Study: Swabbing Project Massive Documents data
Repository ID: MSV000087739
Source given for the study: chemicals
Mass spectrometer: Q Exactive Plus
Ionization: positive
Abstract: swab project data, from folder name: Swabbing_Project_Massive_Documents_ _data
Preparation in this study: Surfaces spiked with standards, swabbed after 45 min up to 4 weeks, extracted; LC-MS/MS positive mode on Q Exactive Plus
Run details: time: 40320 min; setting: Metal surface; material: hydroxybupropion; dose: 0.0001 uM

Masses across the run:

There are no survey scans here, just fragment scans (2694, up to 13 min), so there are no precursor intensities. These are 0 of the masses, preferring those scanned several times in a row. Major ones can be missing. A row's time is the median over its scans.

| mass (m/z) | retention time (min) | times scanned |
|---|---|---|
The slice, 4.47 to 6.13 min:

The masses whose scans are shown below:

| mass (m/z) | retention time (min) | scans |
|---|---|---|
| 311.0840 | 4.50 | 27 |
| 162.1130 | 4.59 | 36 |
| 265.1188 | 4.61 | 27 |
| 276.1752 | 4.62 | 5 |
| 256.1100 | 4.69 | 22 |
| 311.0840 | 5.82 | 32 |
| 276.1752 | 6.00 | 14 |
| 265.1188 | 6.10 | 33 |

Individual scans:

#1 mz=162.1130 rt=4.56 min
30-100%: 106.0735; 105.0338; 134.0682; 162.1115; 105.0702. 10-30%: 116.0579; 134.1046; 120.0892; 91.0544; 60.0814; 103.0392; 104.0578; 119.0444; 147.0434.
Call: The ion is C7H16NO3+. A better scan would help confirm this. Much of the strong signal is not assigned to this ion.

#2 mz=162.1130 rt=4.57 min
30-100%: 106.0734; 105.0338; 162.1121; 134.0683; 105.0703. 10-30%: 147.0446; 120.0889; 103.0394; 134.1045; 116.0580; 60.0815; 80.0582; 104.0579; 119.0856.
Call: The ion is C7H16NO3+. A better scan would help confirm this. Much of the strong signal is not assigned to this ion.

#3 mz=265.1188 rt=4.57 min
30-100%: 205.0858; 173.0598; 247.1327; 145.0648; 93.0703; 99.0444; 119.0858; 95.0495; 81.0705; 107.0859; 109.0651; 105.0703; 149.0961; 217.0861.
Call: Tentative composition C13H17N2O4+. Estimated probability 0.60.
Assigned peaks: 81.0705: C6H9+; 93.0703: C7H9+; 95.0495: C6H7O+; 99.0444: C5H7O2+; 105.0703: C8H9+; 107.0859: C8H11+; 109.0651: C7H9O+; 119.0858: C9H11+; 145.0648: C10H9O+; 149.0961: C10H13O+; 173.0598: C11H9O2+ (C2H8N2O2 lost); 205.0858: C12H13O3+ (CH4N2O lost)

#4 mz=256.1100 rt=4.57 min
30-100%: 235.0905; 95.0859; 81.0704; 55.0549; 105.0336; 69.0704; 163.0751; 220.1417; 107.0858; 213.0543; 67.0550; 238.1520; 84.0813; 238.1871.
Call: Likely formula C13H18ClNO2 ([M+H]+, ion C13H19ClNO2+). A better scan would help confirm this. Estimated probability 0.71.
Assigned peaks: 55.0549: C4H7+; 67.0550: C5H7+; 69.0704: C5H9+; 81.0704: C6H9+; 84.0813: C5H10N+; 95.0859: C7H11+; 105.0336: C7H5O+; 107.0858: C8H11+; 163.0751: C10H11O2+ (C3H8ClN lost); 213.0543: C10H12ClNO2+•

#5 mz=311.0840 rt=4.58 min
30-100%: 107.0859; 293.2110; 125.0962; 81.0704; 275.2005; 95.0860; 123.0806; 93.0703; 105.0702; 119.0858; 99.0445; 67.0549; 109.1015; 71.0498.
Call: Tentatively Sulfadimethoxine, COc1cc(NS(=O)(=O)c2ccc(N)cc2)nc(OC)n1 or a related isomer (C12H14N4O4S, [M+H]+). A better scan would help confirm this. Estimated probability 0.55.
Structure candidates for C12H14N4O4S [M+H]+, most likely first: Sulfadimethoxine, COc1cc(NS(=O)(=O)c2ccc(N)cc2)nc(OC)n1, p=0.20; Sulfadoxine, COc1ncnc(NS(=O)(=O)c2ccc(N)cc2)c1OC, p=0.06; not listed, p=0.74
Assigned peaks: 67.0549: C5H7+; 71.0498: C4H7O+; 81.0704: C6H9+; 93.0703: C7H9+; 95.0860: C7H11+; 99.0445: C5H7O2+; 105.0702: C8H9+; 107.0859: C8H11+; 109.1015: C8H13+; 119.0858: C9H11+; 123.0806: C8H11O+; 125.0962: C8H13O+

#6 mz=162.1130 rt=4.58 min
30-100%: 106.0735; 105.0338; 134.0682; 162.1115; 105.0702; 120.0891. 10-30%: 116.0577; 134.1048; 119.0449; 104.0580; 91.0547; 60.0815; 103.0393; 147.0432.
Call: The ion is C7H16NO3+. A better scan would help confirm this. Much of the strong signal is not assigned to this ion.

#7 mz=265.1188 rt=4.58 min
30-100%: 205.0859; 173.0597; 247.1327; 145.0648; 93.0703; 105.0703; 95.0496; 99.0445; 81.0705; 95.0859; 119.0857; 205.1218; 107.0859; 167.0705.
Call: Tentative composition C13H17N2O4+. Estimated probability 0.60.
Assigned peaks: 81.0705: C6H9+; 93.0703: C7H9+; 95.0496: C6H7O+; 95.0859: C7H11+; 99.0445: C5H7O2+; 105.0703: C8H9+; 107.0859: C8H11+; 119.0857: C9H11+; 145.0648: C10H9O+; 167.0705: C9H11O3+ (C4H6N2O lost); 173.0597: C11H9O2+ (C2H8N2O2 lost); 205.0859: C12H13O3+ (CH4N2O lost)

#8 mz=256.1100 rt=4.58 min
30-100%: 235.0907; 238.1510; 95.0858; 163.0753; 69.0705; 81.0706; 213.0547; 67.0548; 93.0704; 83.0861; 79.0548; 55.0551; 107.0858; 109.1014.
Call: Tentative composition C13H19ClNO2+. A better scan would help confirm this. Estimated probability 0.74.
Assigned peaks: 55.0551: C4H7+; 67.0548: C5H7+; 69.0705: C5H9+; 79.0548: C6H7+; 81.0706: C6H9+; 83.0861: C6H11+; 93.0704: C7H9+; 95.0858: C7H11+; 107.0858: C8H11+; 109.1014: C8H13+; 163.0753: C10H11O2+ (C3H8ClN lost); 213.0547: C10H12ClNO2+•

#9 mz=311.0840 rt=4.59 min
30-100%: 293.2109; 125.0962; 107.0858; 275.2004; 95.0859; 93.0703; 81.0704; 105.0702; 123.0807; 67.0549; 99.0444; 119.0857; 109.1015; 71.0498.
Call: Tentative composition C12H15N4O4S+. A better scan would help confirm this. Estimated probability 0.63.
Assigned peaks: 67.0549: C5H7+; 71.0498: C4H7O+; 81.0704: C6H9+; 93.0703: C7H9+; 95.0859: C7H11+; 99.0444: C5H7O2+; 105.0702: C8H9+; 107.0858: C8H11+; 109.1015: C8H13+; 119.0857: C9H11+; 123.0807: C8H11O+; 125.0962: C8H13O+

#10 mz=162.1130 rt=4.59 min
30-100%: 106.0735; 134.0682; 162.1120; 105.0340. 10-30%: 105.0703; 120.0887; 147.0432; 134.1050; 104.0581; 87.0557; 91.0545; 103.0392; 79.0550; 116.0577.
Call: The ion is C7H16NO3+. A better scan would help confirm this. Much of the strong signal is not assigned to this ion.

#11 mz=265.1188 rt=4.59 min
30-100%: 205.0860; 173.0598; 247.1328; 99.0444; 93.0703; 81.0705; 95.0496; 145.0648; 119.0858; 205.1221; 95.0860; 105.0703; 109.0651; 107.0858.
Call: Tentative composition C13H17N2O4+. Estimated probability 0.60.
Assigned peaks: 81.0705: C6H9+; 93.0703: C7H9+; 95.0496: C6H7O+; 95.0860: C7H11+; 99.0444: C5H7O2+; 105.0703: C8H9+; 107.0858: C8H11+; 109.0651: C7H9O+; 119.0858: C9H11+; 145.0648: C10H9O+; 173.0598: C11H9O2+ (C2H8N2O2 lost); 205.0860: C12H13O3+ (CH4N2O lost)

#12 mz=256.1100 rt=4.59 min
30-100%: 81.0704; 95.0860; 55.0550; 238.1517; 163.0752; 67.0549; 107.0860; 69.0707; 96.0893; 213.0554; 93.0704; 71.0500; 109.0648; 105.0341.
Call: Tentative composition C13H19ClNO2+. A better scan would help confirm this. Estimated probability 0.74.
Assigned peaks: 55.0550: C4H7+; 67.0549: C5H7+; 69.0707: C5H9+; 71.0500: C4H7O+; 81.0704: C6H9+; 93.0704: C7H9+; 95.0860: C7H11+; 105.0341: C7H5O+; 107.0860: C8H11+; 109.0648: C7H9O+; 163.0752: C10H11O2+ (C3H8ClN lost); 213.0554: C10H12ClNO2+•

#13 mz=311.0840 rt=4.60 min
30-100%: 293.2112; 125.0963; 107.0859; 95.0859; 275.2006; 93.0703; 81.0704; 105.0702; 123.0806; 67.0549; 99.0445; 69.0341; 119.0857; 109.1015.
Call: Tentative composition C12H15N4O4S+. A better scan would help confirm this. Estimated probability 0.63.
Assigned peaks: 67.0549: C5H7+; 69.0341: C4H5O+; 81.0704: C6H9+; 93.0703: C7H9+; 95.0859: C7H11+; 99.0445: C5H7O2+; 105.0702: C8H9+; 107.0859: C8H11+; 109.1015: C8H13+; 119.0857: C9H11+; 123.0806: C8H11O+; 125.0963: C8H13O+

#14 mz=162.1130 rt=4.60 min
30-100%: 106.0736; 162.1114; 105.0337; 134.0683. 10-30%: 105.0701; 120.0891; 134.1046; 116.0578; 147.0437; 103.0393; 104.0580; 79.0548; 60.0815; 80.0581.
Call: The ion is C7H16NO3+. A better scan would help confirm this. Much of the strong signal is not assigned to this ion.

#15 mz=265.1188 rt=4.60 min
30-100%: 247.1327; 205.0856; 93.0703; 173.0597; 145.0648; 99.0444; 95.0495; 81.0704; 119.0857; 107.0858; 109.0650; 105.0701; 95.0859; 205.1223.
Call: Tentative composition C13H17N2O4+. Estimated probability 0.60.
Assigned peaks: 81.0704: C6H9+; 93.0703: C7H9+; 95.0495: C6H7O+; 95.0859: C7H11+; 99.0444: C5H7O2+; 105.0701: C8H9+; 107.0858: C8H11+; 109.0650: C7H9O+; 119.0857: C9H11+; 145.0648: C10H9O+; 173.0597: C11H9O2+ (C2H8N2O2 lost); 205.0856: C12H13O3+ (CH4N2O lost)

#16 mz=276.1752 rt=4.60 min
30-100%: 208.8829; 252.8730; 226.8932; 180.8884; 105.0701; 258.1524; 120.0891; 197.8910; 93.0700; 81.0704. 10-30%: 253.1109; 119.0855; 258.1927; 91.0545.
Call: Tentative composition C20H22N+. A better scan would help confirm this.

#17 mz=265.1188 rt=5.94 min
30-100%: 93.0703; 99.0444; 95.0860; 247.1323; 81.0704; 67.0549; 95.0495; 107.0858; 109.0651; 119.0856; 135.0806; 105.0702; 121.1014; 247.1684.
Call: Tentative composition C13H17N2O4+. A better scan would help confirm this. Estimated probability 0.85.
Structure candidates for C13H16N2O4 [M+H]+, most likely first: Phenylacetylglutamine, NC(=O)CCC(NC(=O)Cc1ccccc1)C(=O)O, p=0.18; not listed, p=0.82
Assigned peaks: 67.0549: C5H7+; 81.0704: C6H9+; 93.0703: C7H9+; 95.0495: C6H7O+; 95.0860: C7H11+; 99.0444: C5H7O2+; 105.0702: C8H9+; 107.0858: C8H11+; 109.0651: C7H9O+; 119.0856: C9H11+; 121.1014: C9H13+; 135.0806: C9H11O+

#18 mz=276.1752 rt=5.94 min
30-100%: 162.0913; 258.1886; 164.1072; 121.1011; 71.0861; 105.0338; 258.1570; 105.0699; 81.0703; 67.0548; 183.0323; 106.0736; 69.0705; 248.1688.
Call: Tentative composition C20H22N+. A better scan would help confirm this.

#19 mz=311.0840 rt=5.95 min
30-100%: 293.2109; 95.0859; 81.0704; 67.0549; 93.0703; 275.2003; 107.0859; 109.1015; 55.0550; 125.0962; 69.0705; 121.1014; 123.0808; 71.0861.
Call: By mass alone: 109.1015 C8H13+, 107.0859 C8H11+, 95.0859 C7H11+, 93.0703 C7H9+, 81.0704 C6H9+, 71.0861 C5H11+, 69.0705 C5H9+, 67.0549 C5H7+, 55.0550 C4H7+.

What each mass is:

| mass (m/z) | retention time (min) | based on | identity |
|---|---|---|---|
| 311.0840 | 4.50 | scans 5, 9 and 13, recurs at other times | tentatively Sulfadimethoxine or an isomer, C12H14N4O4S [M+H]+, often an added standard (perhaps background, or a peak's tail) |
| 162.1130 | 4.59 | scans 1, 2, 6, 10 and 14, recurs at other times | probably C7H16NO3+ (the spectrum may be mixed) (perhaps background, or a peak's tail) |
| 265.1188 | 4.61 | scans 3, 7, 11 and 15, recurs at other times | tentatively C13H17N2O4+ (perhaps background, or a peak's tail) |
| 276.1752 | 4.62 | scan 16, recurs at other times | tentatively C20H22N+ (perhaps background, or a peak's tail) |
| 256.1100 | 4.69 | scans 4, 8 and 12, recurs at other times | probably C13H18ClNO2 [M+H]+ (perhaps background, or a peak's tail) |
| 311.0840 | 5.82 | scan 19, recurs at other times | unlabelled (perhaps background, or a peak's tail) |
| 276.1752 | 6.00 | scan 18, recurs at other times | tentatively C20H22N+ (perhaps background, or a peak's tail) |
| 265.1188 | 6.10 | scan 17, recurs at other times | tentatively C13H17N2O4+ (perhaps background, or a peak's tail) |